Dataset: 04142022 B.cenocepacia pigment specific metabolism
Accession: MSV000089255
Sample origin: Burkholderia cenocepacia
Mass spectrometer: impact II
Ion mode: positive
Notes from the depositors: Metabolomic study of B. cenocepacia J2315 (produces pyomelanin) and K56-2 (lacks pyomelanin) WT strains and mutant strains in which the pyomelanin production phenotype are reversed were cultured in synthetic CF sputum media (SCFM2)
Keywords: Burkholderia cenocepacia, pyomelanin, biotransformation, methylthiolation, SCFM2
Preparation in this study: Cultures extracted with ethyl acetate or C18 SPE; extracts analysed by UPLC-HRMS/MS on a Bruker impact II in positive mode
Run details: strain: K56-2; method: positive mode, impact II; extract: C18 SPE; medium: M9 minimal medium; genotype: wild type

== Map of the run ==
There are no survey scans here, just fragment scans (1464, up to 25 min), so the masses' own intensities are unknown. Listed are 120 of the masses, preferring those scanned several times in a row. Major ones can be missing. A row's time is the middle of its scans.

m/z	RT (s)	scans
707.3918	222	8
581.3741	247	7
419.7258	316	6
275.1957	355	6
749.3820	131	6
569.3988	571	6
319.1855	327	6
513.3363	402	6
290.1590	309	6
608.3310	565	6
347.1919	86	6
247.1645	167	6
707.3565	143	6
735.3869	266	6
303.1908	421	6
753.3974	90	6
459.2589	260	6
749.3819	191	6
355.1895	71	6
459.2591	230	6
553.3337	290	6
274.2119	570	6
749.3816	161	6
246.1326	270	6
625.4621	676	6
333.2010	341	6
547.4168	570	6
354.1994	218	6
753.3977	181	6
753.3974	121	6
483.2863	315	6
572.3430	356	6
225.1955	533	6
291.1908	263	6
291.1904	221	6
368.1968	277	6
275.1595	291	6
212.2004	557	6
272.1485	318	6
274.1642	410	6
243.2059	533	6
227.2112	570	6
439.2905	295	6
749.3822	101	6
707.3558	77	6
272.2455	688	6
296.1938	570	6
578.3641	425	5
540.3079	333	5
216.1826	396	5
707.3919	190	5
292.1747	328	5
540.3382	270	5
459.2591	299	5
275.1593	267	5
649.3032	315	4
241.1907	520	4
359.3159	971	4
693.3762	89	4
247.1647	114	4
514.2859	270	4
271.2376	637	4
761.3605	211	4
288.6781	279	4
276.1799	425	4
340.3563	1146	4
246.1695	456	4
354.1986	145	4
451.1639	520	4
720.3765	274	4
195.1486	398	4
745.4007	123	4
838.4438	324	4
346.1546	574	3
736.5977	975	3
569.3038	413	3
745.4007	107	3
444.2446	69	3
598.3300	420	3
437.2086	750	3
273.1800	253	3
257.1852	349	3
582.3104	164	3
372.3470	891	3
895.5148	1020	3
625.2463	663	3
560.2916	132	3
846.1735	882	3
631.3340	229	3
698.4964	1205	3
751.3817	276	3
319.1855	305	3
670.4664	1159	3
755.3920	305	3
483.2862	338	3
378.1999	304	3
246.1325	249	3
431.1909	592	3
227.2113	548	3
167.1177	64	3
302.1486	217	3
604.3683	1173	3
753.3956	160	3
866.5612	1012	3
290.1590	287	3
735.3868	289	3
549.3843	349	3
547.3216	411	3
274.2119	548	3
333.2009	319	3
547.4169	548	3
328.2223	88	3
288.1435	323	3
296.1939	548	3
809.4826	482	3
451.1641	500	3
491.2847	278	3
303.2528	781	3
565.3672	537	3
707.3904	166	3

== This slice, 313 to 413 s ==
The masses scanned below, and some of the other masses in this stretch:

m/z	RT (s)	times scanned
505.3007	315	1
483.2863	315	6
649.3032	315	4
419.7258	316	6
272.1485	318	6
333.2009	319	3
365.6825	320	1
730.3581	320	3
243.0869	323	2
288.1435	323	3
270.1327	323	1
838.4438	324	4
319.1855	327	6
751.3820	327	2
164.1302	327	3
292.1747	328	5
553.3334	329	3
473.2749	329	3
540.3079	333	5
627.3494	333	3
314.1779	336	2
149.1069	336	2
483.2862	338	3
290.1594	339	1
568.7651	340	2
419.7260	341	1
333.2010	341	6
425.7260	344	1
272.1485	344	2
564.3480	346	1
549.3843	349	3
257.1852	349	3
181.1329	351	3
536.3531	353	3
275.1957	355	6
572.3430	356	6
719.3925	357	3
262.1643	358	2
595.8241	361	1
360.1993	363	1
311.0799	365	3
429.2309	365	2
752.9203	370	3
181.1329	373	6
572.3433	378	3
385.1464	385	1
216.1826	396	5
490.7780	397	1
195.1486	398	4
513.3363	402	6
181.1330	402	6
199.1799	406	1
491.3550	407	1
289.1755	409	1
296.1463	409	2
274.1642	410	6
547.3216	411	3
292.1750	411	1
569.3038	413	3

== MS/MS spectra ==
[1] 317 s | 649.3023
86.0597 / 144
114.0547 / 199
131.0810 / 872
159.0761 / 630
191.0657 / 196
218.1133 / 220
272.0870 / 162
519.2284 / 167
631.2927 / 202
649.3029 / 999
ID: Ion C26H45N6O13+, likely [M+H]+ of C26H44N6O13; structure open.
Fragment ions:
  m/z 86.0597 C4H8NO+
  m/z 114.0547 C5H8NO2+
  m/z 131.0810 C5H11N2O2+
  m/z 159.0761 C6H11N2O3+
  m/z 191.0657 C6H11N2O5+
  m/z 218.1133 C8H16N3O4+
  m/z 272.0870 C10H14N3O6+
  m/z 519.2284 C21H35N4O11+
  m/z 631.2927 C26H43N6O12+
  m/z 649.3029 C26H45N6O13+ precursor

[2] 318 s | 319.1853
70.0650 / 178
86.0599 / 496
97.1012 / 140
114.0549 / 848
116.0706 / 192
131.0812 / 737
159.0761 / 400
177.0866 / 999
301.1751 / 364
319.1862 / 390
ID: Ion C14H27N2O6+, likely [M+H]+ of C14H26N2O6; structure open.
Fragment ions:
  m/z 70.0650 C4H8N+
  m/z 86.0599 C4H8NO+
  m/z 97.1012 C7H13+
  m/z 114.0549 C5H8NO2+
  m/z 116.0706 C5H10NO2+
  m/z 131.0812 C5H11N2O2+
  m/z 159.0761 C6H11N2O3+
  m/z 177.0866 C6H13N2O4+
  m/z 301.1751 C14H25N2O5+
  m/z 319.1862 C14H27N2O6+ precursor

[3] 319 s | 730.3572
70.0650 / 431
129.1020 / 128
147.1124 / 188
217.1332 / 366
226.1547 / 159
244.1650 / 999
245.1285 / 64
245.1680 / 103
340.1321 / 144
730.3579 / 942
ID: Ion C35H52N7O8S+, likely [M+H]+ of C35H51N7O8S; structure open.
Fragment ions:
  m/z 70.0650 C4H8N+
  m/z 129.1020 C6H13N2O+
  m/z 147.1124 C6H15N2O2+
  m/z 217.1332 C13H17N2O+
  m/z 226.1547 C11H20N3O2+
  m/z 244.1650 C11H22N3O3+
  m/z 245.1285 C14H17N2O2+
  m/z 730.3579 C35H52N7O8S+ precursor

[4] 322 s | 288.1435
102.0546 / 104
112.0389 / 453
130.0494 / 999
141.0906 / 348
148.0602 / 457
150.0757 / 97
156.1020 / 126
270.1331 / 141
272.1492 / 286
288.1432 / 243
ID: Ion C13H22NO6+, likely [M+H]+ of C13H21NO6; structure open.
Fragment ions:
  m/z 102.0546 C4H8NO2+
  m/z 112.0389 C5H6NO2+
  m/z 130.0494 C5H8NO3+
  m/z 141.0906 C8H13O2+
  m/z 148.0602 C5H10NO4+
  m/z 150.0757 C5H12NO4+
  m/z 156.1020 C8H14NO2+
  m/z 270.1331 C13H20NO5+
  m/z 288.1432 C13H22NO6+ precursor
Possible structures for C13H21NO6 [M+H]+ (probability):
  0.17 CCCCCC(=O)CC(=O)NC(CCC(=O)O)C(=O)O (in silico)
  0.83 something else

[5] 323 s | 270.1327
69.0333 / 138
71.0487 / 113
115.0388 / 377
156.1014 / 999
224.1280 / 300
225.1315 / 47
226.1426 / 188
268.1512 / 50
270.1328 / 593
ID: Elutes with scan 4, and together they fit one molecule, C13H21NO6, as [M+H]+ there and [M+H-H2O]+ here. That would make the ion C13H20NO5+.
Fragment ions:
  m/z 69.0333 C4H5O+
  m/z 71.0487 C4H7O+
  m/z 115.0388 C5H7O3+
  m/z 156.1014 C8H14NO2+
  m/z 224.1280 C12H18NO3+
  m/z 226.1426 C12H20NO3+
  m/z 270.1328 C13H20NO5+ precursor

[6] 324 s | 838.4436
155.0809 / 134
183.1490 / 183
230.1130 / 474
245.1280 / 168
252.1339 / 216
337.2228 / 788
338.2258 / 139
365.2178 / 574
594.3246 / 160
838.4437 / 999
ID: Ion C41H60N9O10+, likely [M+H]+ of C41H59N9O10; structure open. Class: Peptidomimetics.
Fragment ions:
  m/z 155.0809 C7H11N2O2+
  m/z 183.1490 C10H19N2O+
  m/z 230.1130 C9H16N3O4+
  m/z 245.1280 C14H17N2O2+
  m/z 252.1339 C12H18N3O3+
  m/z 838.4437 C41H60N9O10+ precursor
Possible structures for C41H59N9O10 [M+H]+ (probability):
  0.43 CCC(C)C(NC(=O)C1CCCN1C(=O)CNC(=O)C1CCCN1C(=O)C(Cc1ccccc1)NC(=O)C1CCCN1)C(=O)N1CCCC1C(=O)NC(CC(N)=O)C(=O)O
  0.03 CC(C)CC(NC(=O)C1CCCN1C(=O)CNC(=O)C1CCCN1C(=O)C(Cc1ccccc1)NC(=O)C1CCCN1)C(=O)N1CCCC1C(=O)NC(CC(N)=O)C(=O)O (in silico)
  0.54 something else

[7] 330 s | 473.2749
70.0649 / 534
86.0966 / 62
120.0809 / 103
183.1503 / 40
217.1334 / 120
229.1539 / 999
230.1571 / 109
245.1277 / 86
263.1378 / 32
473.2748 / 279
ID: Ion C25H37N4O5+, likely [M+H]+ of C25H36N4O5; structure open.
Fragment ions:
  m/z 70.0649 C4H8N+
  m/z 86.0966 C5H12N+
  m/z 120.0809 C8H10N+
  m/z 217.1334 C13H17N2O+
  m/z 229.1539 C11H21N2O3+
  m/z 245.1277 C14H17N2O2+
  m/z 473.2748 C25H37N4O5+ precursor
Possible structures for C25H36N4O5 [M+H]+ (probability):
  0.16 CCC(C)C(NC(=O)C1CCCN1C(=O)C(Cc1ccccc1)NC(=O)C1CCCN1)C(=O)O (in silico)
  0.05 CC(C)CC(NC(=O)C1CCCN1C(=O)C(Cc1ccccc1)NC(=O)C1CCCN1)C(=O)O (in silico)
  0.79 something else

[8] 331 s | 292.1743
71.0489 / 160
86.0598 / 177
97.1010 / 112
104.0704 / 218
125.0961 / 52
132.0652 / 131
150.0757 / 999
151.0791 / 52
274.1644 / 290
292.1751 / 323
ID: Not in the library, but it fragments like a known compound (CCCCCC(O)CC(=O)NC(CCO)C(=O)O) offset by +30.0106 = +CH2O. 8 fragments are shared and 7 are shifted. Ion C13H26NO6+, neutral C13H25NO6. Treat the relationship as a lead only.
Fragment ions:
  m/z 86.0598 C4H8NO+
  m/z 97.1010 C7H13+
  m/z 104.0704 C4H10NO2+
  m/z 125.0961 C8H13O+
  m/z 132.0652 C5H10NO3+
  m/z 150.0757 C5H12NO4+
  m/z 274.1644 C13H24NO5+
  m/z 292.1751 C13H26NO6+ precursor

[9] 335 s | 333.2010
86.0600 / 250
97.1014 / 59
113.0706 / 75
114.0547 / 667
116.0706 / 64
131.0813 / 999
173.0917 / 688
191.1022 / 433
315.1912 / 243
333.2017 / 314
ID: Ion C15H29N2O6+, likely [M+H]+ of C15H28N2O6; structure open.
Fragment ions:
  m/z 86.0600 C4H8NO+
  m/z 97.1014 C7H13+
  m/z 113.0706 C5H9N2O+
  m/z 114.0547 C5H8NO2+
  m/z 116.0706 C5H10NO2+
  m/z 131.0813 C5H11N2O2+
  m/z 173.0917 C7H13N2O3+
  m/z 191.1022 C7H15N2O4+
  m/z 315.1912 C15H27N2O5+
  m/z 333.2017 C15H29N2O6+ precursor

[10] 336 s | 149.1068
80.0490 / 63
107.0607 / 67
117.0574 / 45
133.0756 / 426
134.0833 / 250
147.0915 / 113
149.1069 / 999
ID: The ion is C9H13N2+.
Fragment ions:
  m/z 80.0490 C5H6N+
  m/z 107.0607 C6H7N2+
  m/z 117.0574 C8H7N+•
  m/z 133.0756 C8H9N2+
  m/z 134.0833 C8H10N2+•
  m/z 149.1069 C9H13N2+ precursor

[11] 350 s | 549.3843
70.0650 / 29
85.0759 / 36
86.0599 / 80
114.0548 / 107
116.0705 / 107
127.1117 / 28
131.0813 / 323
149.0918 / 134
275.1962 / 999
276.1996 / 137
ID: The ion is C26H53N4O8+. Class: Carboxylic acids and derivatives.
Fragment ions:
  m/z 86.0599 C4H8NO+
  m/z 114.0548 C5H8NO2+
  m/z 116.0705 C5H10NO2+
  m/z 131.0813 C5H11N2O2+
  m/z 149.0918 C5H13N2O3+
  m/z 275.1962 C13H27N2O4+

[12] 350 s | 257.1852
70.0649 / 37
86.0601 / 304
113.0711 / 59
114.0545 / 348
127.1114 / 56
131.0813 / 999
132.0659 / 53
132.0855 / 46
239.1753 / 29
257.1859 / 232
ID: Ion C13H25N2O3+, likely [M+H]+ of C13H24N2O3; structure open.
Fragment ions:
  m/z 86.0601 C4H8NO+
  m/z 113.0711 C5H9N2O+
  m/z 114.0545 C5H8NO2+
  m/z 127.1114 C8H15O+
  m/z 131.0813 C5H11N2O2+
  m/z 132.0659 C5H10NO3+
  m/z 257.1859 C13H25N2O3+ precursor

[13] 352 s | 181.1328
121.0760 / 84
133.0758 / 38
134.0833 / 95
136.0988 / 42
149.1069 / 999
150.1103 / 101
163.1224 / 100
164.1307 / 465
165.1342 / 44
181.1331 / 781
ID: The ion is C10H17N2O+.
Fragment ions:
  m/z 121.0760 C7H9N2+
  m/z 149.1069 C9H13N2+
  m/z 163.1224 C10H15N2+
  m/z 164.1307 C10H16N2+•
  m/z 181.1331 C10H17N2O+ precursor

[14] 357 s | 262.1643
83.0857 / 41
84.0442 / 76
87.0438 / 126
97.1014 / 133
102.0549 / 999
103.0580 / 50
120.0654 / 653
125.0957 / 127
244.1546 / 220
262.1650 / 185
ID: Ion C12H24NO5+, likely [M+H]+ of C12H23NO5; structure open.
Fragment ions:
  m/z 83.0857 C6H11+
  m/z 84.0442 C4H6NO+
  m/z 87.0438 C4H7O2+
  m/z 97.1014 C7H13+
  m/z 102.0549 C4H8NO2+
  m/z 120.0654 C4H10NO3+
  m/z 125.0957 C8H13O+
  m/z 244.1546 C12H22NO4+
  m/z 262.1650 C12H24NO5+ precursor

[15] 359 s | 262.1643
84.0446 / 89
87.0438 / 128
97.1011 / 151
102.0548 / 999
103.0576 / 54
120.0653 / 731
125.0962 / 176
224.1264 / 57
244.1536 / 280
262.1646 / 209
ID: Ion C12H24NO5+, likely [M+H]+ of C12H23NO5; structure open.
Fragment ions:
  m/z 84.0446 C4H6NO+
  m/z 87.0438 C4H7O2+
  m/z 97.1011 C7H13+
  m/z 102.0548 C4H8NO2+
  m/z 120.0653 C4H10NO3+
  m/z 125.0962 C8H13O+
  m/z 244.1536 C12H22NO4+
  m/z 262.1646 C12H24NO5+ precursor

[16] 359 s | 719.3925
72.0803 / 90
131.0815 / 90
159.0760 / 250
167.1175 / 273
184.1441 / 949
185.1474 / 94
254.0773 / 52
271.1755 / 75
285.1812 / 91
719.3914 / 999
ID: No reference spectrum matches. No confident formula. Fragments with one fitting formula: 159.0760 C6H11N2O3+, 131.0815 C5H11N2O2+, 72.0803 C4H10N+.

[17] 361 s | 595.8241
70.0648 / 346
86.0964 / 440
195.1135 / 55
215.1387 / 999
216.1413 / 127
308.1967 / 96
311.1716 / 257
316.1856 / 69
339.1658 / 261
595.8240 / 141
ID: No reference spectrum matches. No confident formula. Fragments with one fitting formula: 86.0964 C5H12N+, 70.0648 C4H8N+. Commonly read as 86.0964 (leucine or isoleucine immonium), 70.0648 (proline immonium), though other structures fit.

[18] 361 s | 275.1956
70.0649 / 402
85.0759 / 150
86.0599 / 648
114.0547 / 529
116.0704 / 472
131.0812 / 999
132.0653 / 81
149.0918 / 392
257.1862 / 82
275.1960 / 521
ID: Ion C13H27N2O4+, likely [M+H]+ of C13H26N2O4; structure open.
Fragment ions:
  m/z 70.0649 C4H8N+
  m/z 85.0759 C4H9N2+
  m/z 86.0599 C4H8NO+
  m/z 114.0547 C5H8NO2+
  m/z 116.0704 C5H10NO2+
  m/z 131.0812 C5H11N2O2+
  m/z 132.0653 C5H10NO3+
  m/z 149.0918 C5H13N2O3+
  m/z 257.1862 C13H25N2O3+
  m/z 275.1960 C13H27N2O4+ precursor
Possible structures for C13H26N2O4 [M+H]+ (probability):
  0.13 CCCCCCCC(=O)N(O)CCCC(N)C(=O)O (in silico)
  0.87 something else

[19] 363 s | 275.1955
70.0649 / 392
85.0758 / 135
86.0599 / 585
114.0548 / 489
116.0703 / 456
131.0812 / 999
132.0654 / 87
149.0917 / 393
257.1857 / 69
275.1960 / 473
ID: Ion C13H27N2O4+, likely [M+H]+ of C13H26N2O4; structure open.
Fragment ions:
  m/z 70.0649 C4H8N+
  m/z 85.0758 C4H9N2+
  m/z 86.0599 C4H8NO+
  m/z 114.0548 C5H8NO2+
  m/z 116.0703 C5H10NO2+
  m/z 131.0812 C5H11N2O2+
  m/z 132.0654 C5H10NO3+
  m/z 149.0917 C5H13N2O3+
  m/z 257.1857 C13H25N2O3+
  m/z 275.1960 C13H27N2O4+ precursor
Possible structures for C13H26N2O4 [M+H]+ (probability):
  0.13 CCCCCCCC(=O)N(O)CCCC(N)C(=O)O (in silico)
  0.87 something else

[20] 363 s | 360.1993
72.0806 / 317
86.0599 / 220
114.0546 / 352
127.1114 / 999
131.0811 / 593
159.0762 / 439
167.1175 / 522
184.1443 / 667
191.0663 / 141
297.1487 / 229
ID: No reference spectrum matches. No confident formula. Fragments with one fitting formula: 159.0762 C6H11N2O3+, 131.0811 C5H11N2O2+, 114.0546 C5H8NO2+, 86.0599 C4H8NO+, 72.0806 C4H10N+.

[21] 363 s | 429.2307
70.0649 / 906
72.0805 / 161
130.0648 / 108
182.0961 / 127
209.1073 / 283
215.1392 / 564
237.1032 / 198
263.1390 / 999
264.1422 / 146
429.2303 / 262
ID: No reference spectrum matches. No confident formula. Fragments with one fitting formula: 130.0648 C9H8N+, 72.0805 C4H10N+, 70.0649 C4H8N+. Commonly read as 70.0649 (proline immonium), though other structures fit.

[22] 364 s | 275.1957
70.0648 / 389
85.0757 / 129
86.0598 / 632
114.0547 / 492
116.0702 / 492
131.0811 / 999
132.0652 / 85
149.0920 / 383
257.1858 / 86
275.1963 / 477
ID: Ion C13H27N2O4+, likely [M+H]+ of C13H26N2O4; structure open.
Fragment ions:
  m/z 70.0648 C4H8N+
  m/z 85.0757 C4H9N2+
  m/z 86.0598 C4H8NO+
  m/z 114.0547 C5H8NO2+
  m/z 116.0702 C5H10NO2+
  m/z 131.0811 C5H11N2O2+
  m/z 132.0652 C5H10NO3+
  m/z 149.0920 C5H13N2O3+
  m/z 257.1858 C13H25N2O3+
  m/z 275.1963 C13H27N2O4+ precursor
Possible structures for C13H26N2O4 [M+H]+ (probability):
  0.13 CCCCCCCC(=O)N(O)CCCC(N)C(=O)O (in silico)
  0.87 something else

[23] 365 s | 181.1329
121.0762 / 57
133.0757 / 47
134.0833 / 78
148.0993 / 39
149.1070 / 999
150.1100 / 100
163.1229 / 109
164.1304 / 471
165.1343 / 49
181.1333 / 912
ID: Ion C10H17N2O+, likely [M+H]+ of C10H16N2O; structure open.
Fragment ions:
  m/z 121.0762 C7H9N2+
  m/z 133.0757 C8H9N2+
  m/z 149.1070 C9H13N2+
  m/z 163.1229 C10H15N2+
  m/z 164.1304 C10H16N2+•
  m/z 181.1333 C10H17N2O+ precursor
Possible structures for C10H16N2O [M+H]+ (probability):
  0.24 1-oxido-2,5-di(propan-2-yl)pyrazin-1-ium, CC(C)c1c[n+]([O-])c(C(C)C)cn1
  0.76 something else

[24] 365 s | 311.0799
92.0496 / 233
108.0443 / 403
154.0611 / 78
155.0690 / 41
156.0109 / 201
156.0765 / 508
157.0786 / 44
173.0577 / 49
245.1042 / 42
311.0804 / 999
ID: [M+H]+, C12H14N4O4S, COc1cc(NS(=O)(=O)c2ccc(N)cc2)nc(OC)n1, Sulfadimethoxine [level 2] Could also be Sulfadoxine (COc1ncnc(NS(=O)(=O)c2ccc(N)cc2)c1OC).
Fragment ions:
  m/z 92.0496 C6H6N+
  m/z 108.0443 C6H6NO+
  m/z 154.0611 C6H8N3O2+
  m/z 156.0109 C6H6NO2S+
  m/z 156.0765 C6H10N3O2+
  m/z 245.1042 C12H13N4O2+
  m/z 311.0804 C12H15N4O4S+ precursor

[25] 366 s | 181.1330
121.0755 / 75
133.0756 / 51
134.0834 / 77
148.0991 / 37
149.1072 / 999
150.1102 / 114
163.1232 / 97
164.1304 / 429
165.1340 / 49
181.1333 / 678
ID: The ion is C10H17N2O+.
Fragment ions:
  m/z 121.0755 C7H9N2+
  m/z 133.0756 C8H9N2+
  m/z 149.1072 C9H13N2+
  m/z 163.1232 C10H15N2+
  m/z 164.1304 C10H16N2+•
  m/z 181.1333 C10H17N2O+ precursor

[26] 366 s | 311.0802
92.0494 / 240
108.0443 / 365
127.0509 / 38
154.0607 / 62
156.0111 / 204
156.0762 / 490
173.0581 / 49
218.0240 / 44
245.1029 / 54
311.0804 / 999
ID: C12H14N4O4S, seen as [M+H]+. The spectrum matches Sulfadimethoxine, c1c(NS(=O)(=O)c2ccc(N)cc2)nc(OC)nc1OC (MSI level 2). Could also be Sulfadoxine (COc1ncnc(NS(=O)(=O)c2ccc(N)cc2)c1OC).
Fragment ions:
  m/z 92.0494 C6H6N+
  m/z 108.0443 C6H6NO+
  m/z 127.0509 C5H7N2O2+
  m/z 154.0607 C6H8N3O2+
  m/z 156.0111 C6H6NO2S+
  m/z 156.0762 C6H10N3O2+
  m/z 245.1029 C12H13N4O2+
  m/z 311.0804 C12H15N4O4S+ precursor

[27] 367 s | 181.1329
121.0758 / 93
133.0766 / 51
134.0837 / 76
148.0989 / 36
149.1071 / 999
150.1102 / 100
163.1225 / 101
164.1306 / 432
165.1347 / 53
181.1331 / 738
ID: The ion is C10H17N2O+.
Fragment ions:
  m/z 121.0758 C7H9N2+
  m/z 133.0766 C8H9N2+
  m/z 149.1071 C9H13N2+
  m/z 163.1225 C10H15N2+
  m/z 164.1306 C10H16N2+•
  m/z 181.1331 C10H17N2O+ precursor

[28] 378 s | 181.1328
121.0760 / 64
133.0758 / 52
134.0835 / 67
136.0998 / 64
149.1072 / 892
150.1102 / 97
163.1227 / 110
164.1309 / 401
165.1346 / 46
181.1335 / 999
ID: Ion C10H17N2O+, likely [M+H]+ of C10H16N2O; structure open.
Fragment ions:
  m/z 121.0760 C7H9N2+
  m/z 133.0758 C8H9N2+
  m/z 149.1072 C9H13N2+
  m/z 163.1227 C10H15N2+
  m/z 164.1309 C10H16N2+•
  m/z 181.1335 C10H17N2O+ precursor
Possible structures for C10H16N2O [M+H]+ (probability):
  0.24 1-oxido-2,5-di(propan-2-yl)pyrazin-1-ium, CC(C)c1c[n+]([O-])c(C(C)C)cn1
  0.76 something else

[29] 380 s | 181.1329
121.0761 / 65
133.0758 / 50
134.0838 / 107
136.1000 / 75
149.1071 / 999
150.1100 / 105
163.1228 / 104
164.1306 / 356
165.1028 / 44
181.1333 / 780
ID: Ion C10H17N2O+, likely [M+H]+ of C10H16N2O; structure open.
Fragment ions:
  m/z 121.0761 C7H9N2+
  m/z 133.0758 C8H9N2+
  m/z 134.0838 C8H10N2+•
  m/z 149.1071 C9H13N2+
  m/z 163.1228 C10H15N2+
  m/z 164.1306 C10H16N2+•
  m/z 165.1028 C9H13N2O+
  m/z 181.1333 C10H17N2O+ precursor
Possible structures for C10H16N2O [M+H]+ (probability):
  0.24 1-oxido-2,5-di(propan-2-yl)pyrazin-1-ium, CC(C)c1c[n+]([O-])c(C(C)C)cn1
  0.76 something else

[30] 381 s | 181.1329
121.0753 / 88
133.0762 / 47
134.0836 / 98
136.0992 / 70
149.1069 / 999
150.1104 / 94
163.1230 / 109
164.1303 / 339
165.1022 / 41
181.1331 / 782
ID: Ion C10H17N2O+, likely [M+H]+ of C10H16N2O; structure open.
Fragment ions:
  m/z 121.0753 C7H9N2+
  m/z 133.0762 C8H9N2+
  m/z 149.1069 C9H13N2+
  m/z 163.1230 C10H15N2+
  m/z 164.1303 C10H16N2+•
  m/z 165.1022 C9H13N2O+
  m/z 181.1331 C10H17N2O+ precursor
Possible structures for C10H16N2O [M+H]+ (probability):
  0.24 1-oxido-2,5-di(propan-2-yl)pyrazin-1-ium, CC(C)c1c[n+]([O-])c(C(C)C)cn1
  0.76 something else

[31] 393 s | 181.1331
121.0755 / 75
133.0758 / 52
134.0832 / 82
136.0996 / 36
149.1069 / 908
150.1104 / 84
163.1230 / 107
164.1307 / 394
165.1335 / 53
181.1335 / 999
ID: Ion C10H17N2O+, likely [M+H]+ of C10H16N2O; structure open.
Fragment ions:
  m/z 121.0755 C7H9N2+
  m/z 133.0758 C8H9N2+
  m/z 149.1069 C9H13N2+
  m/z 163.1230 C10H15N2+
  m/z 164.1307 C10H16N2+•
  m/z 181.1335 C10H17N2O+ precursor
Possible structures for C10H16N2O [M+H]+ (probability):
  0.24 1-oxido-2,5-di(propan-2-yl)pyrazin-1-ium, CC(C)c1c[n+]([O-])c(C(C)C)cn1
  0.76 something else

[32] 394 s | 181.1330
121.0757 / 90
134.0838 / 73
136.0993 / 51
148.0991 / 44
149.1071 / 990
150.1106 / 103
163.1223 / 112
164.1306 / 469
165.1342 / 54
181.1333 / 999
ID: Ion C10H17N2O+, likely [M+H]+ of C10H16N2O; structure open.
Fragment ions:
  m/z 121.0757 C7H9N2+
  m/z 149.1071 C9H13N2+
  m/z 163.1223 C10H15N2+
  m/z 164.1306 C10H16N2+•
  m/z 181.1333 C10H17N2O+ precursor
Possible structures for C10H16N2O [M+H]+ (probability):
  0.24 1-oxido-2,5-di(propan-2-yl)pyrazin-1-ium, CC(C)c1c[n+]([O-])c(C(C)C)cn1
  0.76 something else

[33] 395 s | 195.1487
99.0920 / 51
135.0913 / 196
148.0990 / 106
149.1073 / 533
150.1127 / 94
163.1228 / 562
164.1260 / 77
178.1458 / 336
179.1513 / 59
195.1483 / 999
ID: The ion is C11H19N2O+. Class: Diazines.
Fragment ions:
  m/z 99.0920 C5H11N2+
  m/z 135.0913 C8H11N2+
  m/z 148.0990 C9H12N2+•
  m/z 149.1073 C9H13N2+
  m/z 163.1228 C10H15N2+
  m/z 178.1458 C11H18N2+•
  m/z 195.1483 C11H19N2O+ precursor

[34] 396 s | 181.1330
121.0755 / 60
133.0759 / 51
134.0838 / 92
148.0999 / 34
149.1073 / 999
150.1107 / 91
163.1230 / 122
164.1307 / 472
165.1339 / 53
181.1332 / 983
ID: Ion C10H17N2O+, likely [M+H]+ of C10H16N2O; structure open.
Fragment ions:
  m/z 121.0755 C7H9N2+
  m/z 133.0759 C8H9N2+
  m/z 149.1073 C9H13N2+
  m/z 163.1230 C10H15N2+
  m/z 164.1307 C10H16N2+•
  m/z 181.1332 C10H17N2O+ precursor
Possible structures for C10H16N2O [M+H]+ (probability):
  0.24 1-oxido-2,5-di(propan-2-yl)pyrazin-1-ium, CC(C)c1c[n+]([O-])c(C(C)C)cn1
  0.76 something else

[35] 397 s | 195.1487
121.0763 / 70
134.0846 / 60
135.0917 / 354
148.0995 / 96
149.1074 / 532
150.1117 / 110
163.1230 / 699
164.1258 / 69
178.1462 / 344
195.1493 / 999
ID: The ion is C11H19N2O+.
Fragment ions:
  m/z 121.0763 C7H9N2+
  m/z 135.0917 C8H11N2+
  m/z 148.0995 C9H12N2+•
  m/z 149.1074 C9H13N2+
  m/z 163.1230 C10H15N2+
  m/z 178.1462 C11H18N2+•
  m/z 195.1493 C11H19N2O+ precursor

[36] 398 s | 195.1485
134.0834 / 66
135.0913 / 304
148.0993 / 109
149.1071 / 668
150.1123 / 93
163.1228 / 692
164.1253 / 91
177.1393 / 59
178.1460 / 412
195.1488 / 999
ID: Best ion formula, uncertain: C11H19N2O+.
Fragment ions:
  m/z 135.0913 C8H11N2+
  m/z 148.0993 C9H12N2+•
  m/z 149.1071 C9H13N2+
  m/z 163.1228 C10H15N2+
  m/z 177.1393 C11H17N2+
  m/z 178.1460 C11H18N2+•
  m/z 195.1488 C11H19N2O+ precursor

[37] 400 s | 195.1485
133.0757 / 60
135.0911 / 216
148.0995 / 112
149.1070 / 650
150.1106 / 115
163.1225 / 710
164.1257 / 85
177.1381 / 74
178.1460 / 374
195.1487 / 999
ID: The ion is C11H19N2O+. Class: Diazines.
Fragment ions:
  m/z 133.0757 C8H9N2+
  m/z 135.0911 C8H11N2+
  m/z 148.0995 C9H12N2+•
  m/z 149.1070 C9H13N2+
  m/z 163.1225 C10H15N2+
  m/z 177.1381 C11H17N2+
  m/z 178.1460 C11H18N2+•
  m/z 195.1487 C11H19N2O+ precursor

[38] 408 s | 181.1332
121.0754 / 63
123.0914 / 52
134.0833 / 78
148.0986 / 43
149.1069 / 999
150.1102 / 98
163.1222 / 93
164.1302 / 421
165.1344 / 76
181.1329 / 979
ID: Ion C10H17N2O+, likely [M+H]+ of C10H16N2O; structure open.
Fragment ions:
  m/z 121.0754 C7H9N2+
  m/z 123.0914 C7H11N2+
  m/z 149.1069 C9H13N2+
  m/z 163.1222 C10H15N2+
  m/z 164.1302 C10H16N2+•
  m/z 181.1329 C10H17N2O+ precursor
Possible structures for C10H16N2O [M+H]+ (probability):
  0.24 1-oxido-2,5-di(propan-2-yl)pyrazin-1-ium, CC(C)c1c[n+]([O-])c(C(C)C)cn1
  0.76 something else

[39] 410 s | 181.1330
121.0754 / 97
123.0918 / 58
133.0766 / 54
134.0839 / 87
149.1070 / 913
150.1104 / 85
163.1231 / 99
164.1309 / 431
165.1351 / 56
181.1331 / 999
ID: Ion C10H17N2O+, likely [M+H]+ of C10H16N2O; structure open.
Fragment ions:
  m/z 121.0754 C7H9N2+
  m/z 123.0918 C7H11N2+
  m/z 133.0766 C8H9N2+
  m/z 149.1070 C9H13N2+
  m/z 163.1231 C10H15N2+
  m/z 164.1309 C10H16N2+•
  m/z 181.1331 C10H17N2O+ precursor
Possible structures for C10H16N2O [M+H]+ (probability):
  0.24 1-oxido-2,5-di(propan-2-yl)pyrazin-1-ium, CC(C)c1c[n+]([O-])c(C(C)C)cn1
  0.76 something else

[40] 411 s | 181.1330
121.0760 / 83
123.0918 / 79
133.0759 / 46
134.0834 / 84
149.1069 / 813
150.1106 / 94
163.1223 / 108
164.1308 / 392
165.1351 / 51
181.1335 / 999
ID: Ion C10H17N2O+, likely [M+H]+ of C10H16N2O; structure open.
Fragment ions:
  m/z 121.0760 C7H9N2+
  m/z 123.0918 C7H11N2+
  m/z 133.0759 C8H9N2+
  m/z 134.0834 C8H10N2+•
  m/z 149.1069 C9H13N2+
  m/z 163.1223 C10H15N2+
  m/z 164.1308 C10H16N2+•
  m/z 181.1335 C10H17N2O+ precursor
Possible structures for C10H16N2O [M+H]+ (probability):
  0.24 1-oxido-2,5-di(propan-2-yl)pyrazin-1-ium, CC(C)c1c[n+]([O-])c(C(C)C)cn1
  0.76 something else

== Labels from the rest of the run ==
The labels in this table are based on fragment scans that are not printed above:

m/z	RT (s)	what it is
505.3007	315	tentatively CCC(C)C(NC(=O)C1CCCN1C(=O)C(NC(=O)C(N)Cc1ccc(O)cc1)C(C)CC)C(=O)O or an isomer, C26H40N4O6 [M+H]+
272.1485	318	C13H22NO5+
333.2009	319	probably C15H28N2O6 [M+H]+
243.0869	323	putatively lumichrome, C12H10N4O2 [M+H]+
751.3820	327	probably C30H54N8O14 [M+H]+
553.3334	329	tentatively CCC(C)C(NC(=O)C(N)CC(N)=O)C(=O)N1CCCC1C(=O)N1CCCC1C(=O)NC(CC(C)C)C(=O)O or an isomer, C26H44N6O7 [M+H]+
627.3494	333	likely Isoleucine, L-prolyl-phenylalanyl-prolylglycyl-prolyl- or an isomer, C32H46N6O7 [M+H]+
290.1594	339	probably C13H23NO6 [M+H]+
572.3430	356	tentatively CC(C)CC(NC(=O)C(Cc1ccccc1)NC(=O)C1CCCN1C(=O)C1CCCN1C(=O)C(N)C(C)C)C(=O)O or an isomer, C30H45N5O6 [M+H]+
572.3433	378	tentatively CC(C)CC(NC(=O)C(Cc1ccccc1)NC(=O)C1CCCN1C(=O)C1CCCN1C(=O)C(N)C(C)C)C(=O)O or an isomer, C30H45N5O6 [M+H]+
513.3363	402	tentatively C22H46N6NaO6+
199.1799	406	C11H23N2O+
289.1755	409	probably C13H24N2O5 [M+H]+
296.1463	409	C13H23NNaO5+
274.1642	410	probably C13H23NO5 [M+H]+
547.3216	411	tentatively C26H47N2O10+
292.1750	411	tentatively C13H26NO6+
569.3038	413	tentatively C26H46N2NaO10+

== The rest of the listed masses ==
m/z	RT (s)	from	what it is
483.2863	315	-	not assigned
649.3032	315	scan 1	probably C26H44N6O13 [M+H]+
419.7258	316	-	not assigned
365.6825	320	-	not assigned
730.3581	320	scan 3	probably C35H51N7O8S [M+H]+
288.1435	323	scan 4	probably C13H21NO6 [M+H]+
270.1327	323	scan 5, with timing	probably [M+H-H2O]+ of the molecule that gives 288.1435 (C13H21NO6)
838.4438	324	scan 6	probably C41H59N9O10 [M+H]+
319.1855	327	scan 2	probably C14H26N2O6 [M+H]+
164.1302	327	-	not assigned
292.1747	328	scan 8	C13H26NO6+
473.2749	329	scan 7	probably C25H36N4O5 [M+H]+
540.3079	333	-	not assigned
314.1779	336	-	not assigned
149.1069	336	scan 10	C9H13N2+
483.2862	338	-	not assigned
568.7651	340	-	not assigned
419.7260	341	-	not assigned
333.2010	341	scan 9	probably C15H28N2O6 [M+H]+
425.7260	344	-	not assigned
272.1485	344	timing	probably [M+H-H2O]+ of the molecule that gives 290.1594 (C13H23NO6)
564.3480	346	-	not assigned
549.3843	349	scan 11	C26H53N4O8+
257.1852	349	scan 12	probably C13H24N2O3 [M+H]+
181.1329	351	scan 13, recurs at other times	C10H17N2O+ (perhaps background, or a peak's tail)
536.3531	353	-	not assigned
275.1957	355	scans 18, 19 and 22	probably C13H26N2O4 [M+H]+
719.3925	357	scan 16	not assigned
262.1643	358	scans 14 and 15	probably C12H23NO5 [M+H]+
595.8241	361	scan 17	not assigned
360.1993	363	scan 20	not assigned
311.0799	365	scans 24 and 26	putatively Sulfadimethoxine or an isomer, C12H14N4O4S [M+H]+, often an added standard
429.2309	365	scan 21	not assigned
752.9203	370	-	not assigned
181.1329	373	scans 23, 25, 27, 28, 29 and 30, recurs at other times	probably C10H16N2O [M+H]+ (perhaps background, or a peak's tail)
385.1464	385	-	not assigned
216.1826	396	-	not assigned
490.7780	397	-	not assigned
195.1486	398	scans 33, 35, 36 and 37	C11H19N2O+
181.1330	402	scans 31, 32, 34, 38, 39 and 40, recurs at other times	probably C10H16N2O [M+H]+ (perhaps background, or a peak's tail)
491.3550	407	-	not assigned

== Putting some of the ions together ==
- At 323 s, 2 masses probably come from one molecule, C13H21NO6: 288.1435 [M+H]+ and 270.1327 [M+H-H2O]+.
- At 339 s, 2 masses probably come from one molecule, C13H23NO6: 290.1594 [M+H]+ and 272.1485 [M+H-H2O]+.